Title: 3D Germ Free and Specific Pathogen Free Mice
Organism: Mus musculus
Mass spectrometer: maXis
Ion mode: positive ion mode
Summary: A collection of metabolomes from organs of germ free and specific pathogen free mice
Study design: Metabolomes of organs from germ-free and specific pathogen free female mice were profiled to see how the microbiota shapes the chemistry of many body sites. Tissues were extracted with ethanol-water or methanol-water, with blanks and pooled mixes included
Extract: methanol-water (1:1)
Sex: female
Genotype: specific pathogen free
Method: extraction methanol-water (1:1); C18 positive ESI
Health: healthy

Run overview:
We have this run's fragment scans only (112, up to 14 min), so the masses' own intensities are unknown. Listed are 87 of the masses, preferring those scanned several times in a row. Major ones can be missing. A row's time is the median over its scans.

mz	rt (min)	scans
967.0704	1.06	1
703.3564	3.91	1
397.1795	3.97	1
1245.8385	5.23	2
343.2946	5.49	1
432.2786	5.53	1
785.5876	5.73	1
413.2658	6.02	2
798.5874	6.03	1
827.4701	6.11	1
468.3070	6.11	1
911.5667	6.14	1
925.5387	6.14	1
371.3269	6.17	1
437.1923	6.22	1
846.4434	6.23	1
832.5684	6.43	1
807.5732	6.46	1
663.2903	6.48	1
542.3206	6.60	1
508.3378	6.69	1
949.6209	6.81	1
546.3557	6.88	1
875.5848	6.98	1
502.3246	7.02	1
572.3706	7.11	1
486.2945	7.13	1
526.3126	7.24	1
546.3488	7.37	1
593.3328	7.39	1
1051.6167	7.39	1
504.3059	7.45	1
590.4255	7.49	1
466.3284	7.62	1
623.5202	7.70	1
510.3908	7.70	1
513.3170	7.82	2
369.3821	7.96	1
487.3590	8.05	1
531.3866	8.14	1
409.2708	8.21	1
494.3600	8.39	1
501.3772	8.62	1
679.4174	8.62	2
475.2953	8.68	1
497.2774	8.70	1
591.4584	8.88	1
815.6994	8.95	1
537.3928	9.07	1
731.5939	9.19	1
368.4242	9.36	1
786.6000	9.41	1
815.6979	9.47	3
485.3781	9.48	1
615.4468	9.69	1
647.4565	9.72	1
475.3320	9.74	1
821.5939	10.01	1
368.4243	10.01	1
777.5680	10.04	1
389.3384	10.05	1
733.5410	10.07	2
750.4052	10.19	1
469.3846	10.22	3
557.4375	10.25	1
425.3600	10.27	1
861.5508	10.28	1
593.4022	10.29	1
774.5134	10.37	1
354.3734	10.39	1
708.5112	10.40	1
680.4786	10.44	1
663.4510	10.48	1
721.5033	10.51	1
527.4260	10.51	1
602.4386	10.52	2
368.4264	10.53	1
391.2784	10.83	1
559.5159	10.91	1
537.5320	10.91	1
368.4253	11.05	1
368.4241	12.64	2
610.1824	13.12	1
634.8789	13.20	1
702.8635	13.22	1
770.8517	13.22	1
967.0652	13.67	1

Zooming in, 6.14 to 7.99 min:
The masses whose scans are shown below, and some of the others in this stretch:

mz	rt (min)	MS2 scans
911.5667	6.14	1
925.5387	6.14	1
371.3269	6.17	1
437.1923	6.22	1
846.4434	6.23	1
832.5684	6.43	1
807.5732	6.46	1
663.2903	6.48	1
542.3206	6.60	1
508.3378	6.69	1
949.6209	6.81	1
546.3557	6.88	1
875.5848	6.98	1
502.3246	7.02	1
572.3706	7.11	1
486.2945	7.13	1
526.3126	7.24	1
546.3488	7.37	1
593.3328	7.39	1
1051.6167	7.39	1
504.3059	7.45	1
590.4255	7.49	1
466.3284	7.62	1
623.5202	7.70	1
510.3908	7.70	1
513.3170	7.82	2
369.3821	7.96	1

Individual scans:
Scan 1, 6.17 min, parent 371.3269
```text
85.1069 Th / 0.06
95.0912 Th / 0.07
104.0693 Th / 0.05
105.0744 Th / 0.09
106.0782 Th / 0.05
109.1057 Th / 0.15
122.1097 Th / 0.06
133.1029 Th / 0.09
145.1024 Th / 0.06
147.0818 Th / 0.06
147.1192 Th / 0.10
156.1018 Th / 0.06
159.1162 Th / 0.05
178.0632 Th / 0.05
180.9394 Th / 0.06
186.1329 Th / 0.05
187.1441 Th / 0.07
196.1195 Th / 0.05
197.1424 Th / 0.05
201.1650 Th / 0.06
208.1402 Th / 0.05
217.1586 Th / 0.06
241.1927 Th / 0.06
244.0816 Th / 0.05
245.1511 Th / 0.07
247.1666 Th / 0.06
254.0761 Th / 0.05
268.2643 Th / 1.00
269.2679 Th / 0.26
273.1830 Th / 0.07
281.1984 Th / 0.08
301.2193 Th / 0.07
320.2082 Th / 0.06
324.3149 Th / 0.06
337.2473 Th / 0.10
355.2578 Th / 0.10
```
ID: Tentative composition C21H43N2O3+.
Assigned peaks:
m/z 268.2643 C17H34NO+
m/z 201.1650 C15H21+
m/z 187.1441 C9H19N2O2+
m/z 159.1162 C12H15+
m/z 156.1018 C8H14NO2+

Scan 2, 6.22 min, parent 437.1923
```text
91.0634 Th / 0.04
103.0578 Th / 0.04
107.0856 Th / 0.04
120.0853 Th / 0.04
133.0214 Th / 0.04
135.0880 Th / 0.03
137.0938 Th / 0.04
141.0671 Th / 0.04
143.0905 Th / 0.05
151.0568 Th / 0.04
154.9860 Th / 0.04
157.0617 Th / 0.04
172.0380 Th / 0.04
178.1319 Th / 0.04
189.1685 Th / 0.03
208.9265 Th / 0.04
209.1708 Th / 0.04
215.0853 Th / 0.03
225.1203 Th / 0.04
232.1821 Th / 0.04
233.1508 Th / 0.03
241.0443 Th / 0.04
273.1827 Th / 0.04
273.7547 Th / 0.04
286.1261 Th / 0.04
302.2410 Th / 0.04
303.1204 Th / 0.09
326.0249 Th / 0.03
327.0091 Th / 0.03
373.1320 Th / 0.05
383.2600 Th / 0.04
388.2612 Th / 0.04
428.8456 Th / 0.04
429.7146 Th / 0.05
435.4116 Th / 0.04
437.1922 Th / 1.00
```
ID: Tentative composition C24H30NaO6+. A better scan would help confirm this.

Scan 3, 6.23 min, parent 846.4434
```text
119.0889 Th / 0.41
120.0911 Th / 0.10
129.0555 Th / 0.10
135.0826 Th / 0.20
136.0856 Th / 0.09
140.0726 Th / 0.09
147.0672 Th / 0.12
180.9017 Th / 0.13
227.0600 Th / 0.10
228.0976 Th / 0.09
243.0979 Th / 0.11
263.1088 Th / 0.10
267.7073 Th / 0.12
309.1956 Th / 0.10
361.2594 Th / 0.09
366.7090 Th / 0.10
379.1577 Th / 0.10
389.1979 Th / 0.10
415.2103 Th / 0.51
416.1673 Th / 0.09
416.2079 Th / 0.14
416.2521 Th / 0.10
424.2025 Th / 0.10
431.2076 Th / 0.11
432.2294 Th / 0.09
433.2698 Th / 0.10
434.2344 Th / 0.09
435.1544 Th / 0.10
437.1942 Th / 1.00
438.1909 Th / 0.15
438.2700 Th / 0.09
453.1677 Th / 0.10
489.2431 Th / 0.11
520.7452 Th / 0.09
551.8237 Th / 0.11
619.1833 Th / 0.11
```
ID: Tentative composition C48H64NO12+. This ion alone may not settle the call.
Assigned peaks:
m/z 619.1833 C33H31O12+
m/z 489.2431 C34H33O3+
m/z 453.1677 C29H25O5+
m/z 438.2700 C20H40NO9+
m/z 438.1909 C25H28NO6+
m/z 437.1942 C26H29O6+
m/z 434.2344 C27H32NO4+
m/z 431.2076 C24H31O7+
m/z 424.2025 C29H28O3+•
m/z 416.2079 C23H30NO6+
m/z 415.2103 C24H31O6+
m/z 361.2594 C19H37O6+
m/z 147.0672 C9H9NO+•
m/z 129.0555 C6H9O3+

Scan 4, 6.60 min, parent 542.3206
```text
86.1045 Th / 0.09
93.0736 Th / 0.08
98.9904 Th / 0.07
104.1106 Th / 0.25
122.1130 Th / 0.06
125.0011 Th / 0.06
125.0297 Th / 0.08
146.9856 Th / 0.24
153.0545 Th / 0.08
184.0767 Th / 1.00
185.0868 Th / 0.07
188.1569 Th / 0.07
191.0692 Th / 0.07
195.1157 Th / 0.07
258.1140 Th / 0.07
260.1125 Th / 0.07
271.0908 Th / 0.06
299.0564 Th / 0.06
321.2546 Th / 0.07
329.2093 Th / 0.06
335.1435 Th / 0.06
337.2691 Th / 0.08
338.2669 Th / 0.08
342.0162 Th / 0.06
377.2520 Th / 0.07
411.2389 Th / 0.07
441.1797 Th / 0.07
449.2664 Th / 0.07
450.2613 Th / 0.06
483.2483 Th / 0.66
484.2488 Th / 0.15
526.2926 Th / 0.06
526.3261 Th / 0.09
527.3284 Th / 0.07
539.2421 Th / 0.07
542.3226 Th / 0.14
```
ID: Tentative composition C26H50NNaO7P+.
Assigned peaks:
m/z 542.3226 precursor
m/z 526.2926 C25H46NNaO7P+ (loss of CH4)
m/z 483.2483 C23H41NaO7P+ (loss of C3H9N)
m/z 321.2546 C17H38O3P+
m/z 195.1157 C15H15+
m/z 191.0692 C11H11O3+
m/z 184.0767 C12H10NO+
m/z 153.0545 C8H9O3+

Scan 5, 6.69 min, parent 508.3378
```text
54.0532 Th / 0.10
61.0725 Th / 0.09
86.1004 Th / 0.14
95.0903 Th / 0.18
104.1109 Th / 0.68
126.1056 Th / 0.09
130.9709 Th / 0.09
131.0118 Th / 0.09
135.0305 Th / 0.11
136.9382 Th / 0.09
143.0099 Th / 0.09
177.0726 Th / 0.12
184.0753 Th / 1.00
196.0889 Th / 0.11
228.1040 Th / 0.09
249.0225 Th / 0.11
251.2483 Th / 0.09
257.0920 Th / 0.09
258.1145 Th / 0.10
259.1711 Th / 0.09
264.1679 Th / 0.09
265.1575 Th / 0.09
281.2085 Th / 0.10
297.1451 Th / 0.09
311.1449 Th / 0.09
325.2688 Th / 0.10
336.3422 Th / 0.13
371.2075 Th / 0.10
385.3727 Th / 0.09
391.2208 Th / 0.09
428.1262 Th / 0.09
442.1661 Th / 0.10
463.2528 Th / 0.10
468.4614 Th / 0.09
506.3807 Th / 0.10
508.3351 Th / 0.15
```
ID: Likely the lipid LPC 17:1 (C25H50NO7P, [M+H]+).

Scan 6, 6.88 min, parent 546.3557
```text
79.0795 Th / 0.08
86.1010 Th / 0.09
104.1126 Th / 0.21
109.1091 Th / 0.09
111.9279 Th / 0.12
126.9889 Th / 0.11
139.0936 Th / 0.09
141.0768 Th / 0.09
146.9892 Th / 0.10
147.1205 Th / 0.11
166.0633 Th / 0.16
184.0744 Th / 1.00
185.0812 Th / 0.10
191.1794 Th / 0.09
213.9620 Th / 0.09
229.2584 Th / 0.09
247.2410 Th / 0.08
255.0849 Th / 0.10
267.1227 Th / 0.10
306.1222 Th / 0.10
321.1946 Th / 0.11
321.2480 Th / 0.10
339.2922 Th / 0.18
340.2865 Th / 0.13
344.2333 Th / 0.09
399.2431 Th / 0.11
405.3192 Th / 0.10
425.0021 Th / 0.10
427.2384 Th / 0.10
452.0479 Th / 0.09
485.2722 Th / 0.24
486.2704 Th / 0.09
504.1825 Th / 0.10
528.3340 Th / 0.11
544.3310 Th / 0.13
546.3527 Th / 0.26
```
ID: Tentative composition C28H53NO7P+.

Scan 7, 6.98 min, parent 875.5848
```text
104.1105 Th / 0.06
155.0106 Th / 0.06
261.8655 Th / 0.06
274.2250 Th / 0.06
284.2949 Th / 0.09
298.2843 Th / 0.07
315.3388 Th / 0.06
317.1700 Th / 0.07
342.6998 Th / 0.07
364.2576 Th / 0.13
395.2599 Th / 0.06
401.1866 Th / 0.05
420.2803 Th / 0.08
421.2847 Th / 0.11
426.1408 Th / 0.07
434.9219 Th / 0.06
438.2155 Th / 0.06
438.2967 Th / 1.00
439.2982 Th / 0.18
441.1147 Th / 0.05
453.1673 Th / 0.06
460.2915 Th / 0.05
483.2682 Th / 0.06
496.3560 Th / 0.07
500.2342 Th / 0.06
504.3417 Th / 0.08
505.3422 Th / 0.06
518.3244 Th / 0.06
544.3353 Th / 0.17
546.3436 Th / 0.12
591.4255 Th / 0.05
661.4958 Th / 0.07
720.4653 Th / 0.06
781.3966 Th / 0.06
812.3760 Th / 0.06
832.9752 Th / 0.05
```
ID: Tentative composition C42H89N2O12P2+. This ion alone may not settle the call.
Assigned peaks:
m/z 591.4255 C27H65N2O7P2+
m/z 438.2967 C21H45NO6P+
m/z 438.2155 C19H38NO6P2+
m/z 317.1700 C14H25N2O6+
m/z 315.3388 C19H43N2O+
m/z 284.2949 C18H38NO+
m/z 155.0106 C3H8O5P+

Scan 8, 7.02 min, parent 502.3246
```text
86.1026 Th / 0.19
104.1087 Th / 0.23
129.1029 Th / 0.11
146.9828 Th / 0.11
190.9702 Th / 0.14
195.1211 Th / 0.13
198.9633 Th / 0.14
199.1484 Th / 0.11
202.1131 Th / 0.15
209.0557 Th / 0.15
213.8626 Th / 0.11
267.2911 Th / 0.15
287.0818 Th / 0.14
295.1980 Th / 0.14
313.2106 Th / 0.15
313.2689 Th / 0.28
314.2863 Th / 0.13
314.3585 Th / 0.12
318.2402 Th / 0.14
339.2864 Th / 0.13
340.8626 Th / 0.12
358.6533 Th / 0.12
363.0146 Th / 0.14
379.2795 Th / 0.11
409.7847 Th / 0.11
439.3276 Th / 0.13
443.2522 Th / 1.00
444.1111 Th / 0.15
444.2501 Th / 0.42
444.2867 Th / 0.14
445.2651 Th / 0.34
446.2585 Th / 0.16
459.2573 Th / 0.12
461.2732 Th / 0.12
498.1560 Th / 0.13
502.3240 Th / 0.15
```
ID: Losses from the precursor: C3H9N to 443.2522. Low-mass fragments fit 129.1029 C6H13N2O+.

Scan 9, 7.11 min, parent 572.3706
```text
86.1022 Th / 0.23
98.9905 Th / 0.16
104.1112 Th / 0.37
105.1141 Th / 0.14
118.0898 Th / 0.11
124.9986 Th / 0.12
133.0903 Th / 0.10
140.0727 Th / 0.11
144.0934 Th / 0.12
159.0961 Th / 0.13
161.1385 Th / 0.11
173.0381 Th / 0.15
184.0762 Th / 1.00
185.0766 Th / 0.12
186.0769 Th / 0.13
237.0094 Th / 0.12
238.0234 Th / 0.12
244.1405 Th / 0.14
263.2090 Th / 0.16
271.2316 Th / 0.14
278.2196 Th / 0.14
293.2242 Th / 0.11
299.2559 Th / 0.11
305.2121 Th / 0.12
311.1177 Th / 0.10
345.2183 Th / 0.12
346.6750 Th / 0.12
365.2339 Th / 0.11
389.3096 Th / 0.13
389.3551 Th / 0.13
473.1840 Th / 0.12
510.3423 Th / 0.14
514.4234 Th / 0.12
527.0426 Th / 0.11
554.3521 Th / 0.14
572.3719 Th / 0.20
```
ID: Ion C30H55NO7P+, likely [M+H]+ of C30H54NO7P; structure open.

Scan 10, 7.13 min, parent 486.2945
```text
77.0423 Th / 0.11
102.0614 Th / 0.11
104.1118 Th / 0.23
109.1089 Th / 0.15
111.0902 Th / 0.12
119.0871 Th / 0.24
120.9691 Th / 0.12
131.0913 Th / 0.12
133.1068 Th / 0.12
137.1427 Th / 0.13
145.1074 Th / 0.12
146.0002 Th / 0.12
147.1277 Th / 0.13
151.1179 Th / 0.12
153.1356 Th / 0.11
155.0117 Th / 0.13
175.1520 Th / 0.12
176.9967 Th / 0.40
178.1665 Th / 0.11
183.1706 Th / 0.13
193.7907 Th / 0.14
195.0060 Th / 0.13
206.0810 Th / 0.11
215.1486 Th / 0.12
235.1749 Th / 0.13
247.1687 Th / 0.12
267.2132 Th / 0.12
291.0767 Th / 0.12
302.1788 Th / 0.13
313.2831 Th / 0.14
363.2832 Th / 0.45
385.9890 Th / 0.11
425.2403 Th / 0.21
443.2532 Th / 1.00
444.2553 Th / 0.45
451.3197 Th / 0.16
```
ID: Tentative composition C23H46NNaO6P+.

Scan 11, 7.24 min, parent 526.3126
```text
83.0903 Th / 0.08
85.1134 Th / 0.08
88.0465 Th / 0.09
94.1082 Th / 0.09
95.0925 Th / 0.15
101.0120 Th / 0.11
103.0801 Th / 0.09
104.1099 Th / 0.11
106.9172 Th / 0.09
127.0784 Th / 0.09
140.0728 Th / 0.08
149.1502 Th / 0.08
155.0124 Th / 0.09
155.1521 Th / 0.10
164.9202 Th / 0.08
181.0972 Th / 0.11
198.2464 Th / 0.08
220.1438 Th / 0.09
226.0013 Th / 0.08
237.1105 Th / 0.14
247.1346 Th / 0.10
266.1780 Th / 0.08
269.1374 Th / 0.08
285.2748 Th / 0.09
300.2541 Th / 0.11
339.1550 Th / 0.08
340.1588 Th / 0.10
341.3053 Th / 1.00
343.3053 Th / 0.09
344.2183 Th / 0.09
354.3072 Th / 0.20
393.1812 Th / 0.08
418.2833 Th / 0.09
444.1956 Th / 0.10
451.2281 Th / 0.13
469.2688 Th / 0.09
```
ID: Likely the lipid LPS 18:0 (C24H48NO9P, [M+H]+).
Assigned peaks:
m/z 344.2183 C14H35NO6P+
m/z 341.3053 C21H41O3+
m/z 339.1550 C14H28O7P+
m/z 300.2541 C17H34NO3+
m/z 269.1374 C14H21O5+

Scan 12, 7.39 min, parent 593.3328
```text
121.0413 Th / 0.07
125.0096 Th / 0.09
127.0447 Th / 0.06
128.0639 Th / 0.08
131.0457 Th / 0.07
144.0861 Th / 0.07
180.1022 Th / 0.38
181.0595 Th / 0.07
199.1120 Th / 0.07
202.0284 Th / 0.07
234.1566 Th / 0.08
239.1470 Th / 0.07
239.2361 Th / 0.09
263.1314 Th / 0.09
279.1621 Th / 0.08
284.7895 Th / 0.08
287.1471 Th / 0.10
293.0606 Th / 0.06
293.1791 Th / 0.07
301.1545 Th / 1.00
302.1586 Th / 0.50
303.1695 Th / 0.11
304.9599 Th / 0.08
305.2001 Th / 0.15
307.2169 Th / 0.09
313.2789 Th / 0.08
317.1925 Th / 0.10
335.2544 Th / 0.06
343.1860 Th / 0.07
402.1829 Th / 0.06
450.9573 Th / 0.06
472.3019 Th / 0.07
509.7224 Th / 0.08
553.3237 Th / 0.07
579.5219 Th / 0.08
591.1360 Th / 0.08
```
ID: Tentative composition C33H45N4O6+.
Ranked candidates for C33H44N4O6 [M+H]+:
Urobilinogen, CCC1=C(C)C(Cc2[nH]c(Cc3[nH]c(CC4NC(=O)C(C)=C4CC)c(C)c3CCC(=O)O)c(CCC(=O)O)c2C)NC1=O 33%
CCC1=C(C)C(Cc2[nH]c(Cc3[nH]c(C=C4NC(=O)C(C)C4CC)c(C)c3CCC(O)O)c(CCC(=O)O)c2C)=NC1=O 3%
something else 64%
Assigned peaks:
m/z 553.3237 C32H45N2O6+ (loss of CN2)
m/z 343.1860 C16H27N2O6+
m/z 335.2544 C16H35N2O5+
m/z 307.2169 C21H27N2+
m/z 305.2001 C21H25N2+
m/z 303.1695 C17H23N2O3+
m/z 301.1545 C17H21N2O3+
m/z 239.2361 C16H31O+
m/z 199.1120 C14H15O+
m/z 180.1022 C10H14NO2+
m/z 131.0457 C4H7N2O3+

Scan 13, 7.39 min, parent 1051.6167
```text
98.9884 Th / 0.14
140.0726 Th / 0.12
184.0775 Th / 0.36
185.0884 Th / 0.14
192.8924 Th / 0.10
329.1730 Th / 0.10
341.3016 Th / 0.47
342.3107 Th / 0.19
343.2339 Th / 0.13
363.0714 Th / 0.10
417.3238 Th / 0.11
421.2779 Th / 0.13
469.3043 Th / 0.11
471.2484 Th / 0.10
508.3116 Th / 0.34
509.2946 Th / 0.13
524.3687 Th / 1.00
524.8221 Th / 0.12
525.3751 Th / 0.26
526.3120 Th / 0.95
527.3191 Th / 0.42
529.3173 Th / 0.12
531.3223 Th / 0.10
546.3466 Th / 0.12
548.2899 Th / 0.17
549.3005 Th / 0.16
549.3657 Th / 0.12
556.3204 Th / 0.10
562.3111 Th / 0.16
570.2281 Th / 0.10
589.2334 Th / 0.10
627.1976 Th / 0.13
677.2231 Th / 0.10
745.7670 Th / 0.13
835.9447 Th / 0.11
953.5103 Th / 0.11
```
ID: Tentative composition C48H97N2O18P2+. A better scan would help confirm this. Some main peaks are unassigned, so the spectrum may be mixed.

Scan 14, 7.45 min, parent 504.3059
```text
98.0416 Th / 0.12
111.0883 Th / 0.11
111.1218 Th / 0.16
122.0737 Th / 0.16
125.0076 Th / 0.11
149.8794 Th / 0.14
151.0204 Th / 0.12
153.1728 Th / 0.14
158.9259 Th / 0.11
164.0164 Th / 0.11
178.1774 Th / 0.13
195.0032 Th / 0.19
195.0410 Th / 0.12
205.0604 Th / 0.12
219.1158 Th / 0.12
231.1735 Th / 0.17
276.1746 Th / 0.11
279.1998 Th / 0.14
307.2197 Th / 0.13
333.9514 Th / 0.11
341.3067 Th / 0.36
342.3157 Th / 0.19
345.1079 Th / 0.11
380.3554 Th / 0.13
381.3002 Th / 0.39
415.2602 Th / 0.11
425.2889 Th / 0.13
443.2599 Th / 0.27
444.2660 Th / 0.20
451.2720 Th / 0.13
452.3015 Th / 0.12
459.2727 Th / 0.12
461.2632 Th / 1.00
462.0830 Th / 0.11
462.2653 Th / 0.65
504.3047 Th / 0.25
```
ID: Likely the lipid LPE 18:0 (C23H48NO7P, [M+Na]+).

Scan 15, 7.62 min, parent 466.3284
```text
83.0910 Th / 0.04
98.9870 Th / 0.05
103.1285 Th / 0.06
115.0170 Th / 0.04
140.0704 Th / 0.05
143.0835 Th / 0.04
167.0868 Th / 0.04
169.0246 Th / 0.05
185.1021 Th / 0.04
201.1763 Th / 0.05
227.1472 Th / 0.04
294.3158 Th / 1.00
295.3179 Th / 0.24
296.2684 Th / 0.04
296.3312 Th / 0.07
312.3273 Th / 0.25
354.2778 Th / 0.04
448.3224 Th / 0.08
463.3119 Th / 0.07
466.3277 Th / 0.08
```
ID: Likely the lipid LPE O-18:1 (C23H48NO6P, [M+H]+).
Assigned peaks:
m/z 466.3277 precursor
m/z 354.2778 C17H41NO4P+
m/z 312.3273 C20H42NO+
m/z 296.3312 C20H42N+
m/z 294.3158 C20H40N+
m/z 140.0704 C7H10NO2+

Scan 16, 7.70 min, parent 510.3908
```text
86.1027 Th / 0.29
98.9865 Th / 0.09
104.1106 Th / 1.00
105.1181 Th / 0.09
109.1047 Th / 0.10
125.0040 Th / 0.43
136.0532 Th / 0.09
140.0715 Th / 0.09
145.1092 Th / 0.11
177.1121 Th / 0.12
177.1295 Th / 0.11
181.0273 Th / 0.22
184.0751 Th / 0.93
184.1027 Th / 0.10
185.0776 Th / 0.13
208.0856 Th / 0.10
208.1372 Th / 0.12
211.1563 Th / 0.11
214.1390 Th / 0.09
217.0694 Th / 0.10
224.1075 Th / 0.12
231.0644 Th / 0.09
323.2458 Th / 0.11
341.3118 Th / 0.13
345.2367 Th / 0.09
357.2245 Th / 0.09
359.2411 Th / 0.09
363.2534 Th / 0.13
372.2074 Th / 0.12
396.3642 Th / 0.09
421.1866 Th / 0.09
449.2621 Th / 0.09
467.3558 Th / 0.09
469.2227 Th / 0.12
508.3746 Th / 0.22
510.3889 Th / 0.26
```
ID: Composition C26H57NO6P+; not identified further.

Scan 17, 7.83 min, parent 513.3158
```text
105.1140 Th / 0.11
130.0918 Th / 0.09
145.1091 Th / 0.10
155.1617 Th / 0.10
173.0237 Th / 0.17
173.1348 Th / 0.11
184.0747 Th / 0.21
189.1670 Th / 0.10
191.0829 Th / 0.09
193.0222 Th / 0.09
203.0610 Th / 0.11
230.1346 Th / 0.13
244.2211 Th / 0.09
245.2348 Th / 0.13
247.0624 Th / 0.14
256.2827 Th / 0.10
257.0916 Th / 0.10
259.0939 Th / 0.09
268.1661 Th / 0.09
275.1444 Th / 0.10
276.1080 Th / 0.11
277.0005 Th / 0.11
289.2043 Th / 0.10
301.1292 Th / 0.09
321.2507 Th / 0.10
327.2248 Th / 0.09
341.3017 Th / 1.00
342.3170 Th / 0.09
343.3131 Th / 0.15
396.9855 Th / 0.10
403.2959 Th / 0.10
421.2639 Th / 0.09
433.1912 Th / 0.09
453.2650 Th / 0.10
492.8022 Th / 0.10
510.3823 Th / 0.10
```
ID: Composition C24H50O9P+; not identified further. A better scan would help confirm this.

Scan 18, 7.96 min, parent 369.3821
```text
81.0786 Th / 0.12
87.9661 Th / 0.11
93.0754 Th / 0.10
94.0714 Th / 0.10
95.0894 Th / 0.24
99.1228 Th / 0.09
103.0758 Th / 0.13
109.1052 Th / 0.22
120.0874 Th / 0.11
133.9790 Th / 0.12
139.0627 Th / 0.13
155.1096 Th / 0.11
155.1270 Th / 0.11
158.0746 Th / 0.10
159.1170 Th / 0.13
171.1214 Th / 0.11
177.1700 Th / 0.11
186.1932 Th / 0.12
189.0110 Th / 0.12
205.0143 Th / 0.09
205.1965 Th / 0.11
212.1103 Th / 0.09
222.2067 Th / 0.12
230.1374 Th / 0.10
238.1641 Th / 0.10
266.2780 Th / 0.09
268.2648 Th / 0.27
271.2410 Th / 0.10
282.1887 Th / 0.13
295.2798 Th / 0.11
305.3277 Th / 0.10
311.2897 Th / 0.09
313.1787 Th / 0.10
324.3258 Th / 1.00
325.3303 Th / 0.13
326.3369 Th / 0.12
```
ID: Composition C23H49N2O+; not identified further. A better scan would help confirm this. Some main peaks are unassigned, so the spectrum may be mixed.

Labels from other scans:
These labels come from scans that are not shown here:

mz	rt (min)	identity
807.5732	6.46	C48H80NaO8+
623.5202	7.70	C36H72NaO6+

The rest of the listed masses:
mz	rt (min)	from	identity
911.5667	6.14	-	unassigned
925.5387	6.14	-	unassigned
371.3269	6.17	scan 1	tentatively C21H43N2O3+
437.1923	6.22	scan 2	tentatively C24H30NaO6+
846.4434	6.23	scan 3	tentatively C48H64NO12+
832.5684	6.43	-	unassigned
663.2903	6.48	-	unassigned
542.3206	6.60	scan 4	tentatively C26H50NNaO7P+
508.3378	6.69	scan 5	likely LPC 17:1, C25H50NO7P [M+H]+
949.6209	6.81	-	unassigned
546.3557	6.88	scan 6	tentatively C28H53NO7P+
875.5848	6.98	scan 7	tentatively C42H89N2O12P2+
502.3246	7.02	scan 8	unassigned
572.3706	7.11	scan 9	probably C30H54NO7P [M+H]+
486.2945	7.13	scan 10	tentatively C23H46NNaO6P+
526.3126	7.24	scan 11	likely LPS 18:0, C24H48NO9P [M+H]+
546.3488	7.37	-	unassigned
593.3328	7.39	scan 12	tentatively C33H45N4O6+
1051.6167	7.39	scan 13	tentatively C48H97N2O18P2+ (the spectrum may be mixed)
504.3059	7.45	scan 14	likely LPE 18:0, C23H48NO7P [M+Na]+
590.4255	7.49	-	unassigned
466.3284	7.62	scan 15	likely LPE O-18:1, C23H48NO6P [M+H]+
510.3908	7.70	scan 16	probably C26H57NO6P+
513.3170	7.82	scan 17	probably C24H50O9P+
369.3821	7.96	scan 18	probably C23H49N2O+ (the spectrum may be mixed)